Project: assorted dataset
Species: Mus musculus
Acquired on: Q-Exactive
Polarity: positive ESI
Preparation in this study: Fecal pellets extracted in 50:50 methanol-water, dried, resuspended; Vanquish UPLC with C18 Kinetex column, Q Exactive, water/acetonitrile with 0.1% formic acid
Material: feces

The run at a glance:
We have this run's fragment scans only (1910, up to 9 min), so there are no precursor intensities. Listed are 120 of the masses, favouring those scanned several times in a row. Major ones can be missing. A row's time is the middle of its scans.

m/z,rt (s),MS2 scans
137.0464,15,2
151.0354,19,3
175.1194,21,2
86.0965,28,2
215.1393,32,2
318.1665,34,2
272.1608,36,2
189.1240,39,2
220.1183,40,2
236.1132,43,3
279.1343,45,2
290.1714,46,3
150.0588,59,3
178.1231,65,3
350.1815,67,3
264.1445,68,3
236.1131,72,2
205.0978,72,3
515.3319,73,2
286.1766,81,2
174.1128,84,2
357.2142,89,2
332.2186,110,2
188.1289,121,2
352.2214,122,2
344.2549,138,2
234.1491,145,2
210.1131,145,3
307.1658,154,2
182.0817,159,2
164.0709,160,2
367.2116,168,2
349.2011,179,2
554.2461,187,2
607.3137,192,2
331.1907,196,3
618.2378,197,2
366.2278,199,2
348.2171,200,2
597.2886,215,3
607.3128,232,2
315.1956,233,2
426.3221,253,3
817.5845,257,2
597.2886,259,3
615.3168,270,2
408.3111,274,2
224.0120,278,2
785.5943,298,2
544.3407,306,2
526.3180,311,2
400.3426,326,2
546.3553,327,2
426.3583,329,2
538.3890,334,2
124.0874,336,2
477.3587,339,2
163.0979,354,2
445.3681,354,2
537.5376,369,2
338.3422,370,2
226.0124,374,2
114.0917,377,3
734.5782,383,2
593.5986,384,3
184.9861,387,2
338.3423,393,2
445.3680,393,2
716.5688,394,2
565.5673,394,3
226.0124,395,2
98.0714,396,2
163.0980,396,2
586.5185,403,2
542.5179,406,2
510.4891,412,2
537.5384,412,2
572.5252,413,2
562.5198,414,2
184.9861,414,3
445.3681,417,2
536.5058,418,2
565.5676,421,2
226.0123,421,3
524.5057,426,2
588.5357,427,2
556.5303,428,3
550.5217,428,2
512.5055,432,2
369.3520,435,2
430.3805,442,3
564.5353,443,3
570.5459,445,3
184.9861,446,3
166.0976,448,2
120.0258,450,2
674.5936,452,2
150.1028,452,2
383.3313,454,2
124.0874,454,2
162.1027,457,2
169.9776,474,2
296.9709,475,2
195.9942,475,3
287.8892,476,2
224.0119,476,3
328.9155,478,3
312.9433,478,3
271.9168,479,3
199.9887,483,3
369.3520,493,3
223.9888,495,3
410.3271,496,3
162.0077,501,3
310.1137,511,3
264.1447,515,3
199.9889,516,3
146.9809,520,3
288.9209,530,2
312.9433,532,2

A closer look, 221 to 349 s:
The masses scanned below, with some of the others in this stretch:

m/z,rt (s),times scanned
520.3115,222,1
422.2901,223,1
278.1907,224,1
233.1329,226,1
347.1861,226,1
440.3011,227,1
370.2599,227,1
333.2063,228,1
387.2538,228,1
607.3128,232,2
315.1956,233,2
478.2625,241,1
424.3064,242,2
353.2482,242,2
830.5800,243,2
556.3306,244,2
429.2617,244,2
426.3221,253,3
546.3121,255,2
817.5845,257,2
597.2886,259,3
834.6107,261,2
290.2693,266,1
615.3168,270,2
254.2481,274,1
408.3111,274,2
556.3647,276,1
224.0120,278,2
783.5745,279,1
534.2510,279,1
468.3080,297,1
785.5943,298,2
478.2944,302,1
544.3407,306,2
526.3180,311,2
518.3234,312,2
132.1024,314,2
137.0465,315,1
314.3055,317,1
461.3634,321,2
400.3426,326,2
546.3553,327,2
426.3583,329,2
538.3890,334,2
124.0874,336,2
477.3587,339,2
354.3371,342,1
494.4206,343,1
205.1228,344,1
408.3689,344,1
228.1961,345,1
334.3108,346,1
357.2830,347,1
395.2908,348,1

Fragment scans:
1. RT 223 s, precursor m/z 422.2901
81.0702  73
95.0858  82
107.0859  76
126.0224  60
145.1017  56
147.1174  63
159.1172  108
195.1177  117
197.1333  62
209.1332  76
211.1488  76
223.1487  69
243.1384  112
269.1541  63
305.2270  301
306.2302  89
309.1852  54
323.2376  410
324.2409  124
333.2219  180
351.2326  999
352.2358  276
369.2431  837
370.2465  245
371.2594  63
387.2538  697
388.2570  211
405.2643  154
Tentatively 3a-7,12-diketo-cholanic-acid, CC(CCC(=O)O)C1CCC2C3C(=O)CC4CC(O)CCC4(C)C3CC(=O)C12C or a related isomer (C24H36O5, [M+NH4]+).
Ranked candidates for C24H36O5 [M+NH4]+: 3a-7,12-diketo-cholanic-acid, CC(CCC(=O)O)C1CCC2C3C(=O)CC4CC(O)CCC4(C)C3CC(=O)C12C (34%) | 3alpha-Hydroxy-1,7-dioxo-5beta-cholan-24-oic Acid, CC(CCC(=O)O)C1CCC2C3C(=O)CC4CC(O)CC(=O)C4(C)C3CCC12C (5%) | CC(CCC(=O)O)C1CCC2C3CC(=O)C4CC(=O)CCC4(C)C3CC(O)C12C (3%) | other (58%)
Peak assignments: 81.0702 C6H9+ | 95.0858 C7H11+ | 107.0859 C8H11+ | 145.1017 C11H13+ | 147.1174 C11H15+ | 159.1172 C12H15+ | 195.1177 C15H15+ | 197.1333 C15H17+ | 209.1332 C16H17+ | 211.1488 C16H19+ | 223.1487 C17H19+ | 305.2270 C23H29+ | 309.1852 C21H25O2+ | 323.2376 C23H31O+ | 333.2219 C24H29O+ | 351.2326 C24H31O2+ | 369.2431 C24H33O3+ (2 H2O + NH3 lost) | 387.2538 C24H35O4+ (H2O + NH3 lost) | 405.2643 C24H37O5+ (NH3 lost)

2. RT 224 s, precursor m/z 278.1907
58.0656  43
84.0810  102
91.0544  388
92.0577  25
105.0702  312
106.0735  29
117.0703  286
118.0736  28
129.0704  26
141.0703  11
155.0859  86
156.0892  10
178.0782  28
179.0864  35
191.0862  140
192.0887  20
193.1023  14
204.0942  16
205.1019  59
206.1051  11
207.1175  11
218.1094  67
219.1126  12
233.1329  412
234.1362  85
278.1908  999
[M+H]+, C20H23N, CN(C)CCC=C1c2ccccc2CCc2ccccc21, Amitriptyline [level 2]. (Benzenoids > Dibenzocycloheptenes).
Peak assignments: 58.0656 C3H8N+ dimethyliminium | 84.0810 C5H10N+ | 91.0544 C7H7+ benzyl/tropylium | 105.0702 C8H9+ | 117.0703 C9H9+ | 129.0704 C10H9+ | 141.0703 C11H9+ | 155.0859 C12H11+ | 179.0864 C14H11+ (C6H13N lost) | 191.0862 C15H11+ (C5H13N lost) | 193.1023 C15H13+ (C5H11N lost) | 205.1019 C16H13+ (piece *C=C1c2ccccc2CCc2ccccc21) | 207.1175 C16H15+ (piece *C=C1c2ccccc2CCc2ccccc21) | 218.1094 C17H14+• | 233.1329 C18H17+ (C2H7N lost) | 278.1908 C20H24N+ precursor

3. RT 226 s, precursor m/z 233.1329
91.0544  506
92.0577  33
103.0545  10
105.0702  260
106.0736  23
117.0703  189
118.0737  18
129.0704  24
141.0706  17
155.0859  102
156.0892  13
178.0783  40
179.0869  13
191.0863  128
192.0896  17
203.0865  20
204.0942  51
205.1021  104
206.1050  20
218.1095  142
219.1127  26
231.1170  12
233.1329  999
Composition C18H17+; not identified further.
Peak assignments: 91.0544 C7H7+ | 105.0702 C8H9+ | 117.0703 C9H9+ | 129.0704 C10H9+ | 155.0859 C12H11+ (C6H6 lost) | 191.0863 C15H11+ (C3H6 lost) | 203.0865 C16H11+ (C2H6 lost) | 204.0942 C16H12+• | 205.1021 C16H13+ (C2H4 lost) | 218.1095 C17H14+• | 233.1329 C18H17+ precursor

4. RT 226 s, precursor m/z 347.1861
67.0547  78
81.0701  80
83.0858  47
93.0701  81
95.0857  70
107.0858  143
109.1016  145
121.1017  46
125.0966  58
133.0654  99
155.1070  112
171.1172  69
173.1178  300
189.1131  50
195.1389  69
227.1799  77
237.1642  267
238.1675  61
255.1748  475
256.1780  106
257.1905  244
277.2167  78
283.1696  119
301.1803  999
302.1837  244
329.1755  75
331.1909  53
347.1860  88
Likely formula C20H26O5 ([M+H]+, ion C20H27O5+).
Peak assignments: 67.0547 C5H7+ | 81.0701 C6H9+ | 83.0858 C6H11+ | 93.0701 C7H9+ | 95.0857 C7H11+ | 107.0858 C8H11+ | 109.1016 C8H13+ | 121.1017 C9H13+ | 125.0966 C8H13O+ | 133.0654 C9H9O+ | 155.1070 C9H15O2+ | 171.1172 C13H15+ | 173.1178 C9H17O3+ | 189.1131 C9H17O4+ | 195.1389 C12H19O2+ | 227.1799 C17H23+ | 237.1642 C18H21+ | 255.1748 C18H23O+ (C2H4O4 lost) | 257.1905 C18H25O+ (C2H2O4 lost) | 283.1696 C19H23O2+ (CH2O2 + H2O lost) | 301.1803 C19H25O3+ (CH2O2 lost) | 329.1755 C20H25O4+ (H2O lost) | 347.1860 C20H27O5+ precursor

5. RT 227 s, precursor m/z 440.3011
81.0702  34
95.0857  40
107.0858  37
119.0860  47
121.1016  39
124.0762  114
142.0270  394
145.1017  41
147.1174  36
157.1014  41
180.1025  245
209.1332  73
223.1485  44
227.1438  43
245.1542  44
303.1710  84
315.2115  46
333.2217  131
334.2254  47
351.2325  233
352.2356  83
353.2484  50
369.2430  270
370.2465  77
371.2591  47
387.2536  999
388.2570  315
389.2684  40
Composition C24H42NO6+; not identified further. Class: Steroids and steroid derivatives.
Peak assignments: 95.0857 C7H11+ | 119.0860 C9H11+ | 142.0270 C6H6O4+• | 145.1017 C11H13+ | 157.1014 C12H13+ | 180.1025 C10H14NO2+ | 209.1332 C16H17+ | 223.1485 C17H19+ | 227.1438 C16H19O+ | 351.2325 C24H31O2+ | 369.2430 C24H33O3+ | 387.2536 C24H35O4+ (2 H2O + NH3 lost)

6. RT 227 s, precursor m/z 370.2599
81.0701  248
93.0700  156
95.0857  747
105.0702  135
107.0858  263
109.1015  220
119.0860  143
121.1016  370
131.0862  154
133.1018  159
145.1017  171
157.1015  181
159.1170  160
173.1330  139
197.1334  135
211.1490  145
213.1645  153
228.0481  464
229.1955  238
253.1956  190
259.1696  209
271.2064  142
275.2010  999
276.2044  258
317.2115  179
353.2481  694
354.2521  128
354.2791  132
Likely formula C20H32O5 ([M+NH4]+, ion C20H36NO5+).
Peak assignments: 81.0701 C6H9+ | 93.0700 C7H9+ | 95.0857 C7H11+ | 105.0702 C8H9+ | 107.0858 C8H11+ | 109.1015 C8H13+ | 119.0860 C9H11+ | 121.1016 C9H13+ | 131.0862 C10H11+ | 133.1018 C10H13+ | 145.1017 C11H13+ | 157.1015 C12H13+ | 159.1170 C12H15+ | 173.1330 C13H17+ | 197.1334 C15H17+ | 229.1955 C17H25+ | 253.1956 C19H25+ | 259.1696 C17H23O2+ | 271.2064 C19H27O+ | 275.2010 C18H27O2+ | 317.2115 C20H29O3+ (2 H2O + NH3 lost)

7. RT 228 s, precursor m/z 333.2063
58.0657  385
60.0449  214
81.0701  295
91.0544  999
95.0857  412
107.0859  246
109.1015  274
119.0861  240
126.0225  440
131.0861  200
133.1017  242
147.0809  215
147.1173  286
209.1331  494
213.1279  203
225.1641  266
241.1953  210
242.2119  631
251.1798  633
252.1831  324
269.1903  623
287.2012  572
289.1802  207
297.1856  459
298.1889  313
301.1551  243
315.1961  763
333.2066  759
Composition C20H29O4+; not identified further.
Ranked candidates for C20H28O4 [M+H]+: CC(C)(O)c1ccc2c(c1)C(O)CC1C(C)(C(=O)O)CCCC21C (27%) | 7beta,12alpha-Dihydroxykaurenolide, C=C1CC23CC1C(O)CC2C1(C)CCCC2(C)C(=O)OC(C21)C3O (6%) | other (67%)
Peak assignments: 81.0701 C6H9+ | 91.0544 C7H7+ | 95.0857 C7H11+ | 107.0859 C8H11+ | 109.1015 C8H13+ | 119.0861 C9H11+ | 131.0861 C10H11+ | 133.1017 C10H13+ | 147.0809 C10H11O+ | 147.1173 C11H15+ | 213.1279 C15H17O+ | 225.1641 C17H21+ | 241.1953 C18H25+ (C2H4O4 lost) | 251.1798 C19H23+ | 269.1903 C19H25O+ (CH2O2 + H2O lost) | 287.2012 C19H27O2+ (CH2O2 lost) | 289.1802 C18H25O3+ (C2H4O lost) | 297.1856 C20H25O2+ (2 H2O lost) | 315.1961 C20H27O3+ (H2O lost) | 333.2066 C20H29O4+ precursor

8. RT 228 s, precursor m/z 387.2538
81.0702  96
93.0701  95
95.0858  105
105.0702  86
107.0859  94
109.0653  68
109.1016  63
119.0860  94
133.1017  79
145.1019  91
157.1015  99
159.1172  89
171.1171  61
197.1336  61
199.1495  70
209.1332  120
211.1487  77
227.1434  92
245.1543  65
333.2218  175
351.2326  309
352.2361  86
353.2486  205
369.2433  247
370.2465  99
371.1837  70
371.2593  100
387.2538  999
Appears at about the same time as scan 1, and the two masses fit one molecule, C24H36O5, as [M+NH4]+ there and [M+H-H2O]+ here. So this ion is probably C24H35O4+.
Peak assignments: 81.0702 C6H9+ | 93.0701 C7H9+ | 95.0858 C7H11+ | 105.0702 C8H9+ | 107.0859 C8H11+ | 109.0653 C7H9O+ | 109.1016 C8H13+ | 119.0860 C9H11+ | 133.1017 C10H13+ | 145.1019 C11H13+ | 157.1015 C12H13+ | 159.1172 C12H15+ | 171.1171 C13H15+ | 197.1336 C15H17+ | 199.1495 C15H19+ | 209.1332 C16H17+ | 211.1487 C16H19+ | 227.1434 C16H19O+ | 245.1543 C16H21O2+ | 333.2218 C24H29O+ (3 H2O lost) | 351.2326 C24H31O2+ (2 H2O lost) | 369.2433 C24H33O3+ (H2O lost) | 387.2538 C24H35O4+ precursor

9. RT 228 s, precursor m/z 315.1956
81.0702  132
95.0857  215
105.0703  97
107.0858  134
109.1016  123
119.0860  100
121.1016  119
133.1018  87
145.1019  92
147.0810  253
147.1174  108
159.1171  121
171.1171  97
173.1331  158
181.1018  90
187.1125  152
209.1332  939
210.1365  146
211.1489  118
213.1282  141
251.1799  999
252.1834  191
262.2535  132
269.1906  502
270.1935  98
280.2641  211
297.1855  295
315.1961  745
Composition C20H27O3+; not identified further.
Peak assignments: 81.0702 C6H9+ | 95.0857 C7H11+ | 105.0703 C8H9+ | 107.0858 C8H11+ | 109.1016 C8H13+ | 119.0860 C9H11+ | 121.1016 C9H13+ | 133.1018 C10H13+ | 145.1019 C11H13+ | 147.0810 C10H11O+ | 147.1174 C11H15+ | 159.1171 C12H15+ | 171.1171 C13H15+ | 173.1331 C13H17+ | 181.1018 C14H13+ | 187.1125 C13H15O+ | 209.1332 C16H17+ | 211.1489 C16H19+ | 213.1282 C15H17O+ | 251.1799 C19H23+ (CH2O2 + H2O lost) | 269.1906 C19H25O+ (CH2O2 lost) | 297.1855 C20H25O2+ (H2O lost) | 315.1961 C20H27O3+ precursor

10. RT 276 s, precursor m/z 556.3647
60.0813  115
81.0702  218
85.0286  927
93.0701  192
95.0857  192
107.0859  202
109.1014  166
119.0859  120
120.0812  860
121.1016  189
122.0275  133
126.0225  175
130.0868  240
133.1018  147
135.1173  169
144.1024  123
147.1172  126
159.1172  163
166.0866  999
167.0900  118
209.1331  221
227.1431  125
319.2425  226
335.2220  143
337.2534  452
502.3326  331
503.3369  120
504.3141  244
Likely Phe-CA, CC(CCC(=O)NC(Cc1ccccc1)C(=O)O)C1CCC2C3C(O)CC4CC(O)CCC4(C)C3CC(O)C12C or a close isomer (C33H49NO6, [M+H]+). Class: Steroids and steroid derivatives.
Ranked candidates for C33H49NO6 [M+H]+: Phe-CA, CC(CCC(=O)NC(Cc1ccccc1)C(=O)O)C1CCC2C3C(O)CC4CC(O)CCC4(C)C3CC(O)C12C (10%) | other (90%)
Peak assignments: 60.0813 C3H10N+ | 81.0702 C6H9+ | 85.0286 C4H5O2+ | 93.0701 C7H9+ | 95.0857 C7H11+ | 107.0859 C8H11+ | 109.1014 C8H13+ | 119.0859 C9H11+ | 120.0812 C8H10N+ | 121.1016 C9H13+ | 130.0868 C6H12NO2+ | 133.1018 C10H13+ | 135.1173 C10H15+ | 144.1024 C7H14NO2+ | 147.1172 C11H15+ | 159.1172 C12H15+ | 166.0866 C9H12NO2+ | 209.1331 C16H17+ | 227.1431 C16H19O+ | 319.2425 C24H31+ | 335.2220 C20H31O4+ | 337.2534 C24H33O+ | 502.3326 C33H44NO3+ (3 H2O lost) | 504.3141 C32H42NO4+

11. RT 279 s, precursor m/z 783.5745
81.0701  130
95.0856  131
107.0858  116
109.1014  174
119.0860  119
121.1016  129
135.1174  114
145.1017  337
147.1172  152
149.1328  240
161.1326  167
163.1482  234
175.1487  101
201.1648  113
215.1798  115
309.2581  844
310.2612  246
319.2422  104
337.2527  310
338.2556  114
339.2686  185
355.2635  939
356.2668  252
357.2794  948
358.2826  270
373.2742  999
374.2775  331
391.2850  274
Ion formula probably C48H79O8+.
Peak assignments: 81.0701 C6H9+ | 95.0856 C7H11+ | 107.0858 C8H11+ | 109.1014 C8H13+ | 119.0860 C9H11+ | 121.1016 C9H13+ | 135.1174 C10H15+ | 145.1017 C11H13+ | 147.1172 C11H15+ | 149.1328 C11H17+ | 161.1326 C12H17+ | 163.1482 C12H19+ | 175.1487 C13H19+ | 201.1648 C15H21+ | 215.1798 C16H23+ | 309.2581 C23H33+ | 319.2422 C24H31+ | 337.2527 C24H33O+ | 339.2686 C24H35O+ | 355.2635 C24H35O2+ | 357.2794 C24H37O2+ | 373.2742 C24H37O3+ | 391.2850 C24H39O4+

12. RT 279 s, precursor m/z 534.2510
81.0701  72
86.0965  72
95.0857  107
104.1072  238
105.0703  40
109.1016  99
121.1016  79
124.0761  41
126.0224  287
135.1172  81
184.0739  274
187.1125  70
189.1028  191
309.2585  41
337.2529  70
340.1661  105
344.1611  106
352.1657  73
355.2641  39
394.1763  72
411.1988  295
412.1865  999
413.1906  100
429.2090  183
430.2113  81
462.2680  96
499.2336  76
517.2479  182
Low-mass fragments fit 135.1172 C10H15+, 121.1016 C9H13+, 109.1016 C8H13+, 104.1072 C5H14NO+, 95.0857 C7H11+, 86.0965 C5H12N+, 81.0701 C6H9+. No confident formula. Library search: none.

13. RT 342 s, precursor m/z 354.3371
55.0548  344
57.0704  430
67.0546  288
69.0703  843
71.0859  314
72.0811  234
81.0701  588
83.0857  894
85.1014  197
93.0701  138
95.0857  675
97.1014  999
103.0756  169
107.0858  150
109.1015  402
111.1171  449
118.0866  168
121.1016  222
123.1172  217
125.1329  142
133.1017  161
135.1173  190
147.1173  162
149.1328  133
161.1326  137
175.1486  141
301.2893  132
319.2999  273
Level 3: related to FA 22:1 amide, with +O (+15.9949 Da). Formula C22H43NO2, [M+H]+. Treat the relationship as a lead only.
Peak assignments: 55.0548 C4H7+ | 57.0704 C4H9+ | 67.0546 C5H7+ | 69.0703 C5H9+ | 71.0859 C5H11+ | 81.0701 C6H9+ | 83.0857 C6H11+ | 85.1014 C6H13+ | 93.0701 C7H9+ | 95.0857 C7H11+ | 97.1014 C7H13+ | 107.0858 C8H11+ | 109.1015 C8H13+ | 111.1171 C8H15+ | 121.1016 C9H13+ | 123.1172 C9H15+ | 125.1329 C9H17+ | 135.1173 C10H15+ | 149.1328 C11H17+ | 319.2999 C22H39O+ (H2O + NH3 lost)

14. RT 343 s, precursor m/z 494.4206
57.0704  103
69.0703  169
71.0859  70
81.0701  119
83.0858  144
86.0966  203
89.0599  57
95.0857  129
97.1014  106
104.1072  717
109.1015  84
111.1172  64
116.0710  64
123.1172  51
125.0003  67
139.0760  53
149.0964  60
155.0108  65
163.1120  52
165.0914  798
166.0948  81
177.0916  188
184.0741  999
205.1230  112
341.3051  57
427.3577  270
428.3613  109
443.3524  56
Low-mass fragments fit 163.1120 C11H15O+, 149.0964 C10H13O+, 139.0760 C8H11O2+, 123.1172 C9H15+, 116.0710 C5H10NO2+, 111.1172 C8H15+, 109.1015 C8H13+, 104.1072 C5H14NO+, 97.1014 C7H13+, 95.0857 C7H11+, 89.0599 C4H9O2+, 86.0966 C5H12N+, 83.0858 C6H11+, 81.0701 C6H9+, 71.0859 C5H11+, 69.0703 C5H9+, 57.0704 C4H9+. No confident formula. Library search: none.

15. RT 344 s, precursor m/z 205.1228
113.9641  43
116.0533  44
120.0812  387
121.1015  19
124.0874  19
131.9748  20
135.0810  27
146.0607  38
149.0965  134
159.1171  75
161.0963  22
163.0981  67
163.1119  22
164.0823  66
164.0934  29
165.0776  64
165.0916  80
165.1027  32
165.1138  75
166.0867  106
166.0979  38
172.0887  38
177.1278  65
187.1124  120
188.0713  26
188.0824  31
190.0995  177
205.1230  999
Precursor loses H2O to 187.1124, CO to 177.1278, CH2O2 to 159.1171. Low-mass fragments fit 165.1027 C9H13N2O+, 163.1119 C11H15O+, 159.1171 C12H15+, 149.0965 C10H13O+, 135.0810 C9H11O+, 121.1015 C9H13+. No confident formula. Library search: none.

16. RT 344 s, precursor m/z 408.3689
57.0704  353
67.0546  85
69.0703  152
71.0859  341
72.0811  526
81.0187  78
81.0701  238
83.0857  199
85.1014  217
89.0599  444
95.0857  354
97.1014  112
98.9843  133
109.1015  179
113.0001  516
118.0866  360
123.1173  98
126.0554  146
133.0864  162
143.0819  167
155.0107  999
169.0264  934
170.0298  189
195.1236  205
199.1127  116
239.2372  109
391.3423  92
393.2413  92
Composition C22H50NO5+; not identified further. Class: Organooxygen compounds. A better scan would help confirm this.
Peak assignments: 57.0704 C4H9+ | 67.0546 C5H7+ | 69.0703 C5H9+ | 71.0859 C5H11+ | 81.0701 C6H9+ | 83.0857 C6H11+ | 85.1014 C6H13+ | 95.0857 C7H11+ | 97.1014 C7H13+ | 109.1015 C8H13+ | 123.1173 C9H15+ | 195.1236 C8H19O5+ | 391.3423 C22H47O5+ (NH3 lost)

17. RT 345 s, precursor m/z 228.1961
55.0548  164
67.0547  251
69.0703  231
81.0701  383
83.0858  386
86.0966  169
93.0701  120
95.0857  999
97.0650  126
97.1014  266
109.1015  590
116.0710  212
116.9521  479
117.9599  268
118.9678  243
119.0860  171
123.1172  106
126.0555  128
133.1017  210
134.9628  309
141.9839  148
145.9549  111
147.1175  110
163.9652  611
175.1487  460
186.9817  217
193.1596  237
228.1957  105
Likely 1-(heptan-2-ylamino)cyclopentane-1-carboxylic acid, CCCCCC(C)NC1(C(=O)O)CCCC1 (C13H25NO2, [M+H]+). Class: Carboxylic acids and derivatives.
Ranked candidates for C13H25NO2 [M+H]+: 1-(heptan-2-ylamino)cyclopentane-1-carboxylic acid, CCCCCC(C)NC1(C(=O)O)CCCC1 (81%) | other (19%)
Peak assignments: 55.0548 C4H7+ | 67.0547 C5H7+ | 69.0703 C5H9+ | 81.0701 C6H9+ | 83.0858 C6H11+ | 86.0966 C5H12N+ | 93.0701 C7H9+ | 95.0857 C7H11+ | 97.0650 C6H9O+ | 97.1014 C7H13+ | 109.1015 C8H13+ | 116.0710 C5H10NO2+ | 119.0860 C9H11+ | 123.1172 C9H15+ | 133.1017 C10H13+ | 147.1175 C11H15+ | 175.1487 C13H19+ (2 H2O + NH3 lost) | 193.1596 C13H21O+ (H2O + NH3 lost) | 228.1957 C13H26NO2+ precursor

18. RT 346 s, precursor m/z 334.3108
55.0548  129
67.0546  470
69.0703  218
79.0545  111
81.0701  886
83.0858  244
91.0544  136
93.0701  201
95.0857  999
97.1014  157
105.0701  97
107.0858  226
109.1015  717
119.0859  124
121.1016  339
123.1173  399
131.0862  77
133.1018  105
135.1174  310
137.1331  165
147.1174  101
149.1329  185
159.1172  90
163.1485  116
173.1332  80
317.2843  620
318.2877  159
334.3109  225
Composition C22H40NO+; not identified further. Class: Fatty Acyls.
Peak assignments: 55.0548 C4H7+ | 67.0546 C5H7+ | 69.0703 C5H9+ | 79.0545 C6H7+ | 81.0701 C6H9+ | 83.0858 C6H11+ | 91.0544 C7H7+ | 93.0701 C7H9+ | 95.0857 C7H11+ | 97.1014 C7H13+ | 105.0701 C8H9+ | 107.0858 C8H11+ | 109.1015 C8H13+ | 119.0859 C9H11+ | 121.1016 C9H13+ | 123.1173 C9H15+ | 131.0862 C10H11+ | 133.1018 C10H13+ | 135.1174 C10H15+ | 137.1331 C10H17+ | 147.1174 C11H15+ | 149.1329 C11H17+ | 159.1172 C12H15+ | 163.1485 C12H19+ | 173.1332 C13H17+ | 317.2843 C22H37O+ (NH3 lost) | 334.3109 C22H40NO+ precursor

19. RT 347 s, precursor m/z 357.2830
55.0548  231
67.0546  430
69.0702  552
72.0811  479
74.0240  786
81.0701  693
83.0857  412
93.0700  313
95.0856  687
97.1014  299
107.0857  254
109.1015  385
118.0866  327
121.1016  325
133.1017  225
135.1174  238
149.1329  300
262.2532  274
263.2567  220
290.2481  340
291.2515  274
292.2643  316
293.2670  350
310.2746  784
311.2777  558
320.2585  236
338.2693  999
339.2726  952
Likely formula C20H37NO4 ([M+H]+, ion C20H38NO4+). What was isolated is the M+1 isotope of that ion.

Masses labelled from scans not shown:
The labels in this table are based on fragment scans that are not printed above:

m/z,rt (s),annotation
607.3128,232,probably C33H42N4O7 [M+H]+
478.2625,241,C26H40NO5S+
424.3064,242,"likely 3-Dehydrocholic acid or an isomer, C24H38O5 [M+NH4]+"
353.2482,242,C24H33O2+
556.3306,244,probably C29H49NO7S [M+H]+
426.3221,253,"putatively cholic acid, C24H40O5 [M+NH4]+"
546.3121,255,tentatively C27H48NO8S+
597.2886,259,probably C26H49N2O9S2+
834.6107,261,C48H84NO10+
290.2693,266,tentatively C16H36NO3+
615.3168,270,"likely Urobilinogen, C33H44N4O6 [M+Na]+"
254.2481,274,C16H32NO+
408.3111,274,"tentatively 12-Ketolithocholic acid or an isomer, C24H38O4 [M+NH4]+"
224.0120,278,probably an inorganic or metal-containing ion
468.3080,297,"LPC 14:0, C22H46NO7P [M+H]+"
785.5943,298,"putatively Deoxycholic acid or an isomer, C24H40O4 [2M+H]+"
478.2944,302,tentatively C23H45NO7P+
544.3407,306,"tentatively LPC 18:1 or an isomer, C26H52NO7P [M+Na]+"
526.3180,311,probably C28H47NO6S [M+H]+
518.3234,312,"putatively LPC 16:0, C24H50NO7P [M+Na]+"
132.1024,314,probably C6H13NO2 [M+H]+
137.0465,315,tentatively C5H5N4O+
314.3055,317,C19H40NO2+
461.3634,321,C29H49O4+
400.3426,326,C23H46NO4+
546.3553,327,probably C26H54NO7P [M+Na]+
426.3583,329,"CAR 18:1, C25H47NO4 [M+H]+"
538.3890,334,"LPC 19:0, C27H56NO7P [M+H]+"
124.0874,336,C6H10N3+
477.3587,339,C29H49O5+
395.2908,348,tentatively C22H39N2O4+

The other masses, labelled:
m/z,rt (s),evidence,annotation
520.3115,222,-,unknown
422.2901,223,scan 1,"tentatively 3a-7,12-diketo-cholanic-acid or an isomer, C24H36O5 [M+NH4]+"
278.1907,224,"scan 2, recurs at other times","putatively Amitriptyline, C20H23N [M+H]+ (perhaps background, or a peak's tail)"
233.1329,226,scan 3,C18H17+
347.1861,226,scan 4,probably C20H26O5 [M+H]+
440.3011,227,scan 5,C24H42NO6+
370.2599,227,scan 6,probably C20H32O5 [M+NH4]+
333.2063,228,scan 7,C20H29O4+
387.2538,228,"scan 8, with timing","probably [M+H-H2O]+ of the molecule that gives 422.2901 (tentatively 3a-7,12-diketo-cholanic-acid or an isomer)"
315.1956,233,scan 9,C20H27O3+
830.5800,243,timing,probably [2M+NH4]+ of the molecule that gives 424.3064 (likely 3-Dehydrocholic acid or an isomer)
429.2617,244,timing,probably [M+Na]+ of the molecule that gives 424.3064 (likely 3-Dehydrocholic acid or an isomer)
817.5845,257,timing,probably [2M+H]+ of the molecule that gives 426.3221 (putatively cholic acid)
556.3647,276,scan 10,"likely Phe-CA or an isomer, C33H49NO6 [M+H]+"
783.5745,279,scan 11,tentatively C48H79O8+
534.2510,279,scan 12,unknown
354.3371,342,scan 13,probably C22H43NO2 [M+H]+
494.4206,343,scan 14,unknown
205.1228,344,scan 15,unknown
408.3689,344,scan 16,probably C22H50NO5+
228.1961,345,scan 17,"likely 1-(heptan-2-ylamino)cyclopentane-1-carboxylic acid, C13H25NO2 [M+H]+"
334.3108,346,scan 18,C22H40NO+
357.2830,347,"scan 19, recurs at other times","perhaps an isotope peak of C20H38NO4+ (perhaps background, or a peak's tail)"

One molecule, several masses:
- At 223 s, 2 masses probably come from one molecule, tentatively 3a-7,12-diketo-cholanic-acid or an isomer (C24H36O5): 422.2901 [M+NH4]+ and 387.2538 [M+H-H2O]+.
- At 242 s, 3 masses probably come from one molecule, likely 3-Dehydrocholic acid or an isomer (C24H38O5): 424.3064 [M+NH4]+, 429.2617 [M+Na]+ and 830.5800 [2M+NH4]+.
- At 253 s, 2 masses probably come from one molecule, putatively cholic acid (C24H40O5): 426.3221 [M+NH4]+ and 817.5845 [2M+H]+.